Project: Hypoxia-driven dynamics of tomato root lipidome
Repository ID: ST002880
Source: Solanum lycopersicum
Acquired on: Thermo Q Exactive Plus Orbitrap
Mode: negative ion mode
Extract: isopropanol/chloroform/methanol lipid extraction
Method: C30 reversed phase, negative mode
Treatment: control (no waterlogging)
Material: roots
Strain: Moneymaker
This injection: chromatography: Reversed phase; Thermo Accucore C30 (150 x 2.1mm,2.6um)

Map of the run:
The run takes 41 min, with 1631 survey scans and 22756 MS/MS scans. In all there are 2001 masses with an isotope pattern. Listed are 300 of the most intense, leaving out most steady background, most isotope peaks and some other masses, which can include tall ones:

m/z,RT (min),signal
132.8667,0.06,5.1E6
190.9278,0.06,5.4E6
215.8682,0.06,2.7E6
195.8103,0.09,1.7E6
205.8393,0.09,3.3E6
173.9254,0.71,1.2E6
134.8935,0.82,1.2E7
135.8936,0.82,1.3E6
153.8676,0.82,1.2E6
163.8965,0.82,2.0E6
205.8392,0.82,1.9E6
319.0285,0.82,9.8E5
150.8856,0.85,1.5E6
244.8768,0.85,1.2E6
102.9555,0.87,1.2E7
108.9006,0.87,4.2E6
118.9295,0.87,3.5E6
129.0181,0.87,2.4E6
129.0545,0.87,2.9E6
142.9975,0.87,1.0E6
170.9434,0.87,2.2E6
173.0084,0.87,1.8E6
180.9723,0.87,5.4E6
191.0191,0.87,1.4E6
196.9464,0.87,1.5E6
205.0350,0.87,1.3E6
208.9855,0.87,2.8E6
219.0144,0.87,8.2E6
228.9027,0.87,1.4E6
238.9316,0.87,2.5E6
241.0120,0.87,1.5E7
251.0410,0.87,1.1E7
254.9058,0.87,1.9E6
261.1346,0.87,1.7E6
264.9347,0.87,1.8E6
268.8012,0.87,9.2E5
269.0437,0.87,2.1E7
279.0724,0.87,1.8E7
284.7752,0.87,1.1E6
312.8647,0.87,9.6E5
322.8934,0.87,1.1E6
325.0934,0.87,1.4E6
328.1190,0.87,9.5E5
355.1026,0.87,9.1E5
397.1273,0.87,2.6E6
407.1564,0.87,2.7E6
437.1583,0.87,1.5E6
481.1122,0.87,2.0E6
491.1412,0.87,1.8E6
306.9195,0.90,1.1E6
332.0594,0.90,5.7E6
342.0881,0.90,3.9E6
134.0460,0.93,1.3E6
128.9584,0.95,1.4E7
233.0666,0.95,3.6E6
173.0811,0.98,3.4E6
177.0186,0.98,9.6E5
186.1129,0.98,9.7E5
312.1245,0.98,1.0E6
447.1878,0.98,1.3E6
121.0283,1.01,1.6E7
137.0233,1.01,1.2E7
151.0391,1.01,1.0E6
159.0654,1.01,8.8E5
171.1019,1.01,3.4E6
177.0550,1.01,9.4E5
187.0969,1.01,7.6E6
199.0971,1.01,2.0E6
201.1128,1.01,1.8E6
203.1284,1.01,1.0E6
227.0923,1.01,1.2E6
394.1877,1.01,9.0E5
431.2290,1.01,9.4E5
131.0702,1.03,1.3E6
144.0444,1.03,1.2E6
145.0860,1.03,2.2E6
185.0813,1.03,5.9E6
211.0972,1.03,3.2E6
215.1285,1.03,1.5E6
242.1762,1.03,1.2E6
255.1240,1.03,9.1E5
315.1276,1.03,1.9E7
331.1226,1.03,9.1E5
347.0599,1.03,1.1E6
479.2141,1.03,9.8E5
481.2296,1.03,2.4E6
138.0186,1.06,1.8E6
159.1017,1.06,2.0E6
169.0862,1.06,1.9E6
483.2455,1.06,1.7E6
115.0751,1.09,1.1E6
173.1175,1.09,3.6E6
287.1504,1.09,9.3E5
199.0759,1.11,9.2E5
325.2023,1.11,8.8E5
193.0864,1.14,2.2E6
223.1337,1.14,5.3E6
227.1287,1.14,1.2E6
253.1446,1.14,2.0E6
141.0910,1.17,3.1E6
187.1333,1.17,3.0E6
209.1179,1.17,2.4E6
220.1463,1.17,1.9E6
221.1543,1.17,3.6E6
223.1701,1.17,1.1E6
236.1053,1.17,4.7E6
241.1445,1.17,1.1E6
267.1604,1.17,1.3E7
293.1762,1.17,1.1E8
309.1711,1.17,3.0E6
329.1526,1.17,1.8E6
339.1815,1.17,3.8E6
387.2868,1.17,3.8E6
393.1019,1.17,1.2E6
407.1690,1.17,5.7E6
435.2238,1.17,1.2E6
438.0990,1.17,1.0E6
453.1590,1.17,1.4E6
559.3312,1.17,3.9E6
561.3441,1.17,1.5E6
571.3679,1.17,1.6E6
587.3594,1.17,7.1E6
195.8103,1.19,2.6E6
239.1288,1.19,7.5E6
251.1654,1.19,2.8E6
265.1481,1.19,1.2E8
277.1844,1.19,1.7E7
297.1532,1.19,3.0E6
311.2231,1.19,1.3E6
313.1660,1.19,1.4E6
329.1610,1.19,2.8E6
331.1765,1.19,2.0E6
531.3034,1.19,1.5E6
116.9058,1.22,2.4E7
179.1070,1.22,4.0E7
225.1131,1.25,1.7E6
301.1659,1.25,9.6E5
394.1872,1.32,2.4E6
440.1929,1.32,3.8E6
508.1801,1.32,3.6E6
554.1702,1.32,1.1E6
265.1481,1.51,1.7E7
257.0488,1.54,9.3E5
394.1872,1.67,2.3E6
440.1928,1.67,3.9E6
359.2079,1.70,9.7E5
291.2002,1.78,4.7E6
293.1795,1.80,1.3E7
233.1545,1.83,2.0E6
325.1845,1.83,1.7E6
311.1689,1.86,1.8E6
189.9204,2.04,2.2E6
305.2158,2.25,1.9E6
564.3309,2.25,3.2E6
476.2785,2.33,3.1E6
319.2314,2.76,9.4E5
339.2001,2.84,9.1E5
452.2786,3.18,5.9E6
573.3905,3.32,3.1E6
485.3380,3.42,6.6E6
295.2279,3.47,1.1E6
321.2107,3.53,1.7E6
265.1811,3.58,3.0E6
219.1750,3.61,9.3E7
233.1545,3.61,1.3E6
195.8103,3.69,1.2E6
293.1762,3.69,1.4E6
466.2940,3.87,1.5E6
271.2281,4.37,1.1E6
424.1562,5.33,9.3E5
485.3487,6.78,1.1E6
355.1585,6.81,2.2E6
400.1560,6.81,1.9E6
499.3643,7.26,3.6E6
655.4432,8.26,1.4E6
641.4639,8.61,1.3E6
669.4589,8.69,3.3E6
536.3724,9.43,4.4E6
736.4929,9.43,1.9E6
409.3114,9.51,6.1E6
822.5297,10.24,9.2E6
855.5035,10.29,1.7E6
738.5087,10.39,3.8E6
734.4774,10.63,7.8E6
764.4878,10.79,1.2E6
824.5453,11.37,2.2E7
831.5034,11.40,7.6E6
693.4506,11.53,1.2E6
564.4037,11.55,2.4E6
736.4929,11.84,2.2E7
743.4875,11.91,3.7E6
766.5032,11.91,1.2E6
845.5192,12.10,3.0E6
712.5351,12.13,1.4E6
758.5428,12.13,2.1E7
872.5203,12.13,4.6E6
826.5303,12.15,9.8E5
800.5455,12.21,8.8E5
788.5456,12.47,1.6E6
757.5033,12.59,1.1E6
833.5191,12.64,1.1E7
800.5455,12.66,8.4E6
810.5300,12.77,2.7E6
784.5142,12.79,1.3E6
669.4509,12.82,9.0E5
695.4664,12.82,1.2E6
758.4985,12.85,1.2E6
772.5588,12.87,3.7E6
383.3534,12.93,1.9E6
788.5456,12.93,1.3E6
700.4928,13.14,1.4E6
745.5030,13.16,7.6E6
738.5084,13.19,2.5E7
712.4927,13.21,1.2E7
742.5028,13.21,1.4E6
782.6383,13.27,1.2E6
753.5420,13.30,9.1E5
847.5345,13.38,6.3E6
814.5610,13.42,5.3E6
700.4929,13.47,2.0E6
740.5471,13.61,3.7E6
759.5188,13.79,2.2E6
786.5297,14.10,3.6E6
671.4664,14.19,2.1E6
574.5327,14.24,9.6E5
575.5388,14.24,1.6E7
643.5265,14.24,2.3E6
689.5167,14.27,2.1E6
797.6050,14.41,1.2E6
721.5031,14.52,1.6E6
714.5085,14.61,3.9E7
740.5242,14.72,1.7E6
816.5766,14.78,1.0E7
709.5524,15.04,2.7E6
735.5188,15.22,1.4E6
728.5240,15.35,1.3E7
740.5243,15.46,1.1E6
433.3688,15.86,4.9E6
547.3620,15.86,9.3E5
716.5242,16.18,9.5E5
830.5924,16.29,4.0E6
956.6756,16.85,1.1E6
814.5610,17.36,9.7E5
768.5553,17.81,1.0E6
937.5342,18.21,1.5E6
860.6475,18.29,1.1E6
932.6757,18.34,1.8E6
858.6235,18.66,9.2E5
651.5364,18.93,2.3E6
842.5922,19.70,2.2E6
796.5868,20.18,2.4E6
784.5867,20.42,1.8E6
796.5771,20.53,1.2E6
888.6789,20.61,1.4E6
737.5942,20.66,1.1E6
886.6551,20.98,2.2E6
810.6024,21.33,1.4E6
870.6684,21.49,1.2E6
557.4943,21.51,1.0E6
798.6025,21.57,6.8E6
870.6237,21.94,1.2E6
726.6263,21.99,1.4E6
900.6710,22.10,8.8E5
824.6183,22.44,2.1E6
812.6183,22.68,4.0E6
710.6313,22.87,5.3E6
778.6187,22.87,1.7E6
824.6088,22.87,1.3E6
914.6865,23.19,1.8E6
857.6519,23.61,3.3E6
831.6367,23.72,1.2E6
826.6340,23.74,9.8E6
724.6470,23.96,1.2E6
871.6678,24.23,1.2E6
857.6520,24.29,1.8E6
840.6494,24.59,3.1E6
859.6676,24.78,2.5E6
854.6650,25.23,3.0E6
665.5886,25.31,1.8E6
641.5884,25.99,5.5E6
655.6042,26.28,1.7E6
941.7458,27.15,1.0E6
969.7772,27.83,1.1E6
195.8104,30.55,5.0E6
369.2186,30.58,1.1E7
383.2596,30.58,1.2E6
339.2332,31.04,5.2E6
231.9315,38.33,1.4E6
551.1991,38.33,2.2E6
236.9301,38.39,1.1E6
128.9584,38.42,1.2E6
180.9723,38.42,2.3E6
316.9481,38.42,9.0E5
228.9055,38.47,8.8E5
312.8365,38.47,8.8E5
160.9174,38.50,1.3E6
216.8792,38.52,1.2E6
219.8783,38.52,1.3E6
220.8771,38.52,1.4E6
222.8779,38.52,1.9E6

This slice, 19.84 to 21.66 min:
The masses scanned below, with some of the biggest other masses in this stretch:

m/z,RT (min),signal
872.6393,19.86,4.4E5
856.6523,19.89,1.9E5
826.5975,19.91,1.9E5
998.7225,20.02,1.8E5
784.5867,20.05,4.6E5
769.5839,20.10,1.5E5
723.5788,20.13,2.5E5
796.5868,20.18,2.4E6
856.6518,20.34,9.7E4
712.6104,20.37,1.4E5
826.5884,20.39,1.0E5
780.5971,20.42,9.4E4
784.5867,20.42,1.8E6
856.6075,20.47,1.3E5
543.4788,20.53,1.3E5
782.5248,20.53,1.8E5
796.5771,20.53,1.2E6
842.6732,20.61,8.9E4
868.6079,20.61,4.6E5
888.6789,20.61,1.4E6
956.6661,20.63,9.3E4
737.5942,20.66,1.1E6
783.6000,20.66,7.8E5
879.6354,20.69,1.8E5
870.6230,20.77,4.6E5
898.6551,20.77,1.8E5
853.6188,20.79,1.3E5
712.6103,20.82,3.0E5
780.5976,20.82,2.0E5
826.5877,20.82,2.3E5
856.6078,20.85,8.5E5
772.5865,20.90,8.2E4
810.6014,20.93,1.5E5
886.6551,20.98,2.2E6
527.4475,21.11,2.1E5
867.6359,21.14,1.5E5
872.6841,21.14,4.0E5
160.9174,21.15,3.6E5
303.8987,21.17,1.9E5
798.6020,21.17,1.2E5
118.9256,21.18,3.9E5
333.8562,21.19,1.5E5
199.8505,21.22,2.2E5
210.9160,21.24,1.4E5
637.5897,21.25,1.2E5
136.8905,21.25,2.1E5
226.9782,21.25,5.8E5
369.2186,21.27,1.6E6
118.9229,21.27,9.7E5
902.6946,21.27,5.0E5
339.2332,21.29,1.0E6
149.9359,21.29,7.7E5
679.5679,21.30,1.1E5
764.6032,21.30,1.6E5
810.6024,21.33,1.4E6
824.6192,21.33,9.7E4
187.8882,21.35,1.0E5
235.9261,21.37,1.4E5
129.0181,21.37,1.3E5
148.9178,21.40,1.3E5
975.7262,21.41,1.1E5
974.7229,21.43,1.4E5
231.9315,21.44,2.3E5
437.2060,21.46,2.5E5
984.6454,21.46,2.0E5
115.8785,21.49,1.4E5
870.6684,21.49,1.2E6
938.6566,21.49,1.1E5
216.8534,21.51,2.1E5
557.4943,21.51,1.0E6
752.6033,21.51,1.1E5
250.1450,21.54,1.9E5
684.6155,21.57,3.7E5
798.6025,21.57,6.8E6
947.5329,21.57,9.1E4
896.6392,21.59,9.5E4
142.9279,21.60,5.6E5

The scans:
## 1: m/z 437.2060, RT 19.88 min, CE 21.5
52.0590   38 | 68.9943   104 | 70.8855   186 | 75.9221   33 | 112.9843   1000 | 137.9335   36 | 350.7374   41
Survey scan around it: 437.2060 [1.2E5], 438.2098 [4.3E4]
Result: Ion formula probably C23H30N2NaO5-. This ion alone may not settle the call.

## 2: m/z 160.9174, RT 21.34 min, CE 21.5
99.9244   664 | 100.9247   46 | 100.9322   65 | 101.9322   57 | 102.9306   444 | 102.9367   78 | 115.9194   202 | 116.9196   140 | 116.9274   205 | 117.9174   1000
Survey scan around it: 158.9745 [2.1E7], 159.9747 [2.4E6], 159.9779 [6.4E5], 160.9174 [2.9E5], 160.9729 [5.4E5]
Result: Likely inorganic or metal-containing ion. The spectrum may be mixed.

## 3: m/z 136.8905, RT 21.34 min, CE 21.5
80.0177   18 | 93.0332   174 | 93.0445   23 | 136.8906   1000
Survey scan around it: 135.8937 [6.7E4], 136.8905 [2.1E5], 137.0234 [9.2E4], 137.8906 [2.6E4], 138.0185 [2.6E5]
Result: Likely inorganic or metal-containing ion. This scan alone may not settle the call.

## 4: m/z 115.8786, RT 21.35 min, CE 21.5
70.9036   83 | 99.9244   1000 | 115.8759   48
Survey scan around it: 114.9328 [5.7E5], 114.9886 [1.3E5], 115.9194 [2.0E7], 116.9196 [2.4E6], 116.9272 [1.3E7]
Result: Likely inorganic or metal-containing ion. This scan alone may not settle the call. The spectrum may be mixed.

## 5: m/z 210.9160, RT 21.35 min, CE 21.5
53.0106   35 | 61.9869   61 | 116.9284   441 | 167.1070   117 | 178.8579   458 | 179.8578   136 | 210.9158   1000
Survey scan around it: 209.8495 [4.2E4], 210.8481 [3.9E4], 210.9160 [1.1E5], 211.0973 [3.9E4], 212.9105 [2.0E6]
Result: Likely inorganic or metal-containing ion.

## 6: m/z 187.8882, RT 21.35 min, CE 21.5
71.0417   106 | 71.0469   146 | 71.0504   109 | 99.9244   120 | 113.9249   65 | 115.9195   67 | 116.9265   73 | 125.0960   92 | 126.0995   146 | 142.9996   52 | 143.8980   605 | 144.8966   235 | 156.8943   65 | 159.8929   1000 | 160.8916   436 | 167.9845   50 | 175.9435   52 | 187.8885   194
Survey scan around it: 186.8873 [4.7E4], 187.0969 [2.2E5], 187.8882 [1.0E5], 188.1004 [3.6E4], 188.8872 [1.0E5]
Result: Likely inorganic or metal-containing ion.

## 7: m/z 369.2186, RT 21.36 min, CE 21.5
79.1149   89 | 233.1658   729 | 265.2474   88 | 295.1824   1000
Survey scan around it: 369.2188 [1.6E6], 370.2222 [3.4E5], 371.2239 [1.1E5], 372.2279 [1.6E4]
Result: Ion formula probably C22H29N2O3-. This scan alone may not settle the call.
Peak formulas, by exact mass:
- m/z 233.1658 C14H21N2O- loss of C8H8O2
- m/z 295.1824 C19H23N2O- loss of C3H6O2

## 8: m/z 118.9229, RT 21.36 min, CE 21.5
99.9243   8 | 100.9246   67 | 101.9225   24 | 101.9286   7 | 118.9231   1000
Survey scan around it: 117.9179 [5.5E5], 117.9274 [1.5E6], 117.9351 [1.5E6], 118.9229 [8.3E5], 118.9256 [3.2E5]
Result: Likely inorganic or metal-containing ion.

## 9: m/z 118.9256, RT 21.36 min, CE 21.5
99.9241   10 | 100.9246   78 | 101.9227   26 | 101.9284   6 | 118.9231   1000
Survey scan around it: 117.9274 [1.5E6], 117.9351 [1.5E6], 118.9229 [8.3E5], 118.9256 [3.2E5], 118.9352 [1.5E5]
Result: Likely inorganic or metal-containing ion.

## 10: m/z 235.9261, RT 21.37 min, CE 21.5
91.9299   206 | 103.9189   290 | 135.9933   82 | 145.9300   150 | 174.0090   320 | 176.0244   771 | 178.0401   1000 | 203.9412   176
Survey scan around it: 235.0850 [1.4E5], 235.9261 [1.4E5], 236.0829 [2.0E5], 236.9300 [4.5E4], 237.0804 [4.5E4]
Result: Likely inorganic or metal-containing ion. This scan alone may not settle the call. The spectrum may be mixed.

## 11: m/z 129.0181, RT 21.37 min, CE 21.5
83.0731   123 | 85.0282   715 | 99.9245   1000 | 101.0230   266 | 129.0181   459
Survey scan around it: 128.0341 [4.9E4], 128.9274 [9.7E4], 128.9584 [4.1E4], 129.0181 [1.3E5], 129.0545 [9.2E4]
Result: Likely inorganic or metal-containing ion. This scan alone may not settle the call. The spectrum may be mixed.

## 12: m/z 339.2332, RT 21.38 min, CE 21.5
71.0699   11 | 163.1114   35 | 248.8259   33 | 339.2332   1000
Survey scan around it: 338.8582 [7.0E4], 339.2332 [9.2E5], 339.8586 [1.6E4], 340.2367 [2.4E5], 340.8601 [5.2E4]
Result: Ion formula probably C23H31O2-.

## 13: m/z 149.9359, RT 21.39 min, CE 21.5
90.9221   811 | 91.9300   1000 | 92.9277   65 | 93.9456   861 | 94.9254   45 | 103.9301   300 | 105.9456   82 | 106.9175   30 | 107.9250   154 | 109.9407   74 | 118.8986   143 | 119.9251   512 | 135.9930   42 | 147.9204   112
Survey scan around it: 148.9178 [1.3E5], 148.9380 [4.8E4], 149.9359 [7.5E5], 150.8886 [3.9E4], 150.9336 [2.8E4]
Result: Likely inorganic or metal-containing ion.

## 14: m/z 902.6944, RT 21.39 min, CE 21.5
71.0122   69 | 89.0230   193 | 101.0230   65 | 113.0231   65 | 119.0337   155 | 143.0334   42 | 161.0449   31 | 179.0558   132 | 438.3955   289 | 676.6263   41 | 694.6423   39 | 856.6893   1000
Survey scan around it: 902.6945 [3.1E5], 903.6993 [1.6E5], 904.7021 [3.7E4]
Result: Ion formula C50H96NO12-; adduct and structure open.
Peak formulas, by exact mass:
- m/z 179.0558 C6H11O6-
- m/z 438.3955 C27H52NO3-
- m/z 676.6263 C43H82NO4-
- m/z 856.6893 C49H94NO10- loss of CH2O2

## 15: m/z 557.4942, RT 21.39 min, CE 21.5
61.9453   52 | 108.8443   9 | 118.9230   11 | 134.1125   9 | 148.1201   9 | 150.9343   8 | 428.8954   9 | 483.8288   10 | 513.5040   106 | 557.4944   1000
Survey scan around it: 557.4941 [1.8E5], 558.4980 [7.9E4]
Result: Ion formula probably C37H65O3-.
Peak formulas, by exact mass:
- m/z 513.5040 C36H65O- loss of CO2
- m/z 557.4944 precursor

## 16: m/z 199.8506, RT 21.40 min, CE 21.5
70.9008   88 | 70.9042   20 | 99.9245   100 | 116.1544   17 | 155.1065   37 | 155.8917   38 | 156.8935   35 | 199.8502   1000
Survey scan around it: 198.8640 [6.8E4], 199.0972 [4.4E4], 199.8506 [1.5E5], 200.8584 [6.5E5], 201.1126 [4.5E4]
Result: Likely inorganic or metal-containing ion.

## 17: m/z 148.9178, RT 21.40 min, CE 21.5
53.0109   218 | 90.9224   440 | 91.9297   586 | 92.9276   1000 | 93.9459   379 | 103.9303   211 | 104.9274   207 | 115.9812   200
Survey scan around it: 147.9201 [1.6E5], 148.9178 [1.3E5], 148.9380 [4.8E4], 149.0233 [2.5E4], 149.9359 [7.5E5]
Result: Likely inorganic or metal-containing ion.

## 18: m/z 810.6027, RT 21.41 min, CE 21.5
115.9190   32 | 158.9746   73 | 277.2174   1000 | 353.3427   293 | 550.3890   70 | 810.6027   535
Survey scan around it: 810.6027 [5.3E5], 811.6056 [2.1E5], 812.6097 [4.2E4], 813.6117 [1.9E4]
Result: phosphatidylethanolamine; PE 18:3_23:0; C46H86NO8P; [M-H]-. Chain lengths come from the fragments; sn-positions and double-bond positions are open.
Peak formulas, by exact mass:
- m/z 277.2174 C18H29O2-
- m/z 353.3427 C23H45O2-
- m/z 550.3890 C28H57NO7P-
- m/z 810.6027 precursor

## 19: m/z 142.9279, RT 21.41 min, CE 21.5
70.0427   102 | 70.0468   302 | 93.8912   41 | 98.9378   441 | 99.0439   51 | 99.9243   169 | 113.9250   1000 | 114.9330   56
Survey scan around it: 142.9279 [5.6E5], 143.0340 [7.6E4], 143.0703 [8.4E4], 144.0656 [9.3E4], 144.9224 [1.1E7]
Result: Likely inorganic or metal-containing ion.

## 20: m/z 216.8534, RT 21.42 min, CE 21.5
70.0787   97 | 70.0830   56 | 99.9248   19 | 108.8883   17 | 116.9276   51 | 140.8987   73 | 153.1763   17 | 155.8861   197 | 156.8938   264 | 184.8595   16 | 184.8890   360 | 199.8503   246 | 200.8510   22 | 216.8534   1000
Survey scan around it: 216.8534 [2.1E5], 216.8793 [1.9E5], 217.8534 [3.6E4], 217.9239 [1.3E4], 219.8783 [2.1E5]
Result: Likely inorganic or metal-containing ion.

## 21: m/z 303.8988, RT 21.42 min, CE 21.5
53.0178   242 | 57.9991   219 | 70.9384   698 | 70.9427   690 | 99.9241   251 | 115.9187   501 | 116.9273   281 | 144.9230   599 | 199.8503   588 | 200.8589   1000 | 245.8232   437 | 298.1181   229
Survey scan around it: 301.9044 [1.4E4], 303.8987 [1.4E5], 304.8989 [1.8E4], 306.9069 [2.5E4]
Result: Likely inorganic or metal-containing ion.

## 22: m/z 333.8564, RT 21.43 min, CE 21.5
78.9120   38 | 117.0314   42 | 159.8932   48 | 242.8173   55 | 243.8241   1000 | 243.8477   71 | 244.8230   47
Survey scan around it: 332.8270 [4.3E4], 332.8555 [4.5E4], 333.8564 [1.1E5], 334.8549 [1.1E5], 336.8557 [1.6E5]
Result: Likely inorganic or metal-containing ion. This scan alone may not settle the call.

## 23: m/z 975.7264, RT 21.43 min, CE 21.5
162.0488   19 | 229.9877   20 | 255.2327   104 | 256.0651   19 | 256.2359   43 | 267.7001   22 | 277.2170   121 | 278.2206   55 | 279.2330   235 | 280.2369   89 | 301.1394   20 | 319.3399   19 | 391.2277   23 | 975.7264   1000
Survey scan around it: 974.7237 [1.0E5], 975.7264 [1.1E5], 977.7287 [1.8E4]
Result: Tentatively CCC=CCC=CCC=CCCCCCCCC(=O)NCCOP(=O)(O)OCC(COC(=O)CCCCCCCC=CCC=CCCCCC)OC(=O)CCCCCCCCCCCCCCC or a related isomer (C57H102NO9P, [M-H]-). The selected precursor is its M+1 isotope peak.

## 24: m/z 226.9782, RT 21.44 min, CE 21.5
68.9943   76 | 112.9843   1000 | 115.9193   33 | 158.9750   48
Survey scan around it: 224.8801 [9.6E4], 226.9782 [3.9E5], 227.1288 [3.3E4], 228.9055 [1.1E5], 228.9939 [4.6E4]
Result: Likely inorganic or metal-containing ion. This scan alone may not settle the call.

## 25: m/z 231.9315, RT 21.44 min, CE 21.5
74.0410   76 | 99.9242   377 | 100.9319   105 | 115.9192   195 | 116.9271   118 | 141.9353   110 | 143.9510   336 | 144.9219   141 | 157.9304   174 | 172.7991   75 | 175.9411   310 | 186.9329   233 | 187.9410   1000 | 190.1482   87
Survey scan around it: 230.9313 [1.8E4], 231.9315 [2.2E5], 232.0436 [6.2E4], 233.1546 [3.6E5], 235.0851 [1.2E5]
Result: Likely inorganic or metal-containing ion.

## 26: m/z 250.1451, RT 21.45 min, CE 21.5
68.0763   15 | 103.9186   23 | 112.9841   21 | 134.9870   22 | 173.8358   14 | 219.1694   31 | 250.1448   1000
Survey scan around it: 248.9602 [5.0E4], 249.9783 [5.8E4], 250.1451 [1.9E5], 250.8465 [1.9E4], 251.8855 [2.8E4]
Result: Likely inorganic or metal-containing ion. This scan alone may not settle the call.

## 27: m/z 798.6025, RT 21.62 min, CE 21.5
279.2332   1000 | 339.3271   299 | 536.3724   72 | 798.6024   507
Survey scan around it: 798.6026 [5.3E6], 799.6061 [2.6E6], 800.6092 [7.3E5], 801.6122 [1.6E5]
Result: phosphatidylethanolamine; PE 18:2_22:0; C45H86NO8P; [M-H]-.
Peak formulas, by exact mass:
- m/z 279.2332 C18H31O2-
- m/z 339.3271 C22H43O2-
- m/z 536.3724 C27H55NO7P-
- m/z 798.6024 precursor

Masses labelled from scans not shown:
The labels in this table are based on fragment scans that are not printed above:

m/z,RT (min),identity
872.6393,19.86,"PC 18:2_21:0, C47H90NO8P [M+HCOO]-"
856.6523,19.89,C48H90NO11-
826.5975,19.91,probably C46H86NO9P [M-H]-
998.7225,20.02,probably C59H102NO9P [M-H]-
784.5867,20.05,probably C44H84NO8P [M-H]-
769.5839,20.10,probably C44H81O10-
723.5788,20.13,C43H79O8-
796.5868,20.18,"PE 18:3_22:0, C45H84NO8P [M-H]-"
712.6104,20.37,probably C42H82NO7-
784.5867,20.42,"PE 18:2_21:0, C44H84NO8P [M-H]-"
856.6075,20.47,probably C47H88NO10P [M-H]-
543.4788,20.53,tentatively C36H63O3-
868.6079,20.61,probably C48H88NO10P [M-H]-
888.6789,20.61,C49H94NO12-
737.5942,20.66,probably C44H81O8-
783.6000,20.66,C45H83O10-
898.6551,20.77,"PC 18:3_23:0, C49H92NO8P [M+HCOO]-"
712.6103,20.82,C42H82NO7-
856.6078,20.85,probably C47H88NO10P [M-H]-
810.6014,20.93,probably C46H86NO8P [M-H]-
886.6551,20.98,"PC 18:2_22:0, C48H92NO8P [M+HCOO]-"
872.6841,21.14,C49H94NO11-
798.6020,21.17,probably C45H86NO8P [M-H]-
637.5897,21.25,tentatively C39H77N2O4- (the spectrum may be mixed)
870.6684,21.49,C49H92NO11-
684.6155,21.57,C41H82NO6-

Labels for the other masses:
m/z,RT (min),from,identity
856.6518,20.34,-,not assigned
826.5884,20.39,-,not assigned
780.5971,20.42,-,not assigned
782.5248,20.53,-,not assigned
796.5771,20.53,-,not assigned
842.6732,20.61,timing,probably [M-H]- of the molecule that gives 888.6789 (C48H93NO10)
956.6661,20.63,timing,probably [M+HCOO+HCOONa]- of the molecule that gives 888.6789 (C48H93NO10)
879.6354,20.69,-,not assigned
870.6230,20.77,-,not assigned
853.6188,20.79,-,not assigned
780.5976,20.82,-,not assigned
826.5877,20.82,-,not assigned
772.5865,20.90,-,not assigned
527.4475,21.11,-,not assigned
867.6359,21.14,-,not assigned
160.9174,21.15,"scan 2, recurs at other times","probably an inorganic or metal-containing ion (perhaps background, or a peak's tail)"
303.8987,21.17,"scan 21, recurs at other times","probably an inorganic or metal-containing ion (perhaps background, or a peak's tail)"
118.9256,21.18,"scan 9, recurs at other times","probably an inorganic or metal-containing ion (perhaps background, or a peak's tail)"
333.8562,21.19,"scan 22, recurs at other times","probably an inorganic or metal-containing ion (perhaps background, or a peak's tail)"
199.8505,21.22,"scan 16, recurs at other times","probably an inorganic or metal-containing ion (perhaps background, or a peak's tail)"
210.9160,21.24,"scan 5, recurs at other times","probably an inorganic or metal-containing ion (perhaps background, or a peak's tail)"
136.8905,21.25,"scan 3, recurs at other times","probably an inorganic or metal-containing ion (perhaps background, or a peak's tail)"
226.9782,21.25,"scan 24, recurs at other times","probably an inorganic or metal-containing ion (perhaps background, or a peak's tail)"
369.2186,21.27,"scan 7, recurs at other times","tentatively C22H29N2O3- (perhaps background, or a peak's tail)"
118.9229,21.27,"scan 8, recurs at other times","probably an inorganic or metal-containing ion (perhaps background, or a peak's tail)"
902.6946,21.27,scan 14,C50H96NO12-
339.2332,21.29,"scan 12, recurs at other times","tentatively C23H31O2- (perhaps background, or a peak's tail)"
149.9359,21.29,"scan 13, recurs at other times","probably an inorganic or metal-containing ion (perhaps background, or a peak's tail)"
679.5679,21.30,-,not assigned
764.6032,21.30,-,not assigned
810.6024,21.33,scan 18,"PE 18:3_23:0, C46H86NO8P [M-H]-"
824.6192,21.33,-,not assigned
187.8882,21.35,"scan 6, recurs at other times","probably an inorganic or metal-containing ion (perhaps background, or a peak's tail)"
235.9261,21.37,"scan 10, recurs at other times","probably an inorganic or metal-containing ion (perhaps background, or a peak's tail)"
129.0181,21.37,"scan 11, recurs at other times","probably an inorganic or metal-containing ion (perhaps background, or a peak's tail)"
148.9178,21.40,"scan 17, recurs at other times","probably an inorganic or metal-containing ion (perhaps background, or a peak's tail)"
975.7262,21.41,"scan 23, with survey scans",probably an isotope peak of 974.7229
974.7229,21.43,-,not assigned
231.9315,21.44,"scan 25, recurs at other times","probably an inorganic or metal-containing ion (perhaps background, or a peak's tail)"
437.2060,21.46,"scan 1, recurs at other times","tentatively C23H30N2NaO5- (perhaps background, or a peak's tail)"
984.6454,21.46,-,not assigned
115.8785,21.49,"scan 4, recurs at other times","probably an inorganic or metal-containing ion (perhaps background, or a peak's tail)"
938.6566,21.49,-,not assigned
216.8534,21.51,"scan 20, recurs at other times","probably an inorganic or metal-containing ion (perhaps background, or a peak's tail)"
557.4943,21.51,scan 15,tentatively C37H65O3-
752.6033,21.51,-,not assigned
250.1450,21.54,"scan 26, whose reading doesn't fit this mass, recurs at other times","not assigned (perhaps background, or a peak's tail)"
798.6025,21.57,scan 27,"PE 18:2_22:0, C45H86NO8P [M-H]-"
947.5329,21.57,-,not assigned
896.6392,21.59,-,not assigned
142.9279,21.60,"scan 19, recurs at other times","probably an inorganic or metal-containing ion (perhaps background, or a peak's tail)"

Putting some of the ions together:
- At 20.61 min, 3 masses probably come from one molecule, C48H93NO10: 888.6789 [M+HCOO]-, 842.6732 [M-H]- and 956.6661 [M+HCOO+HCOONa]-.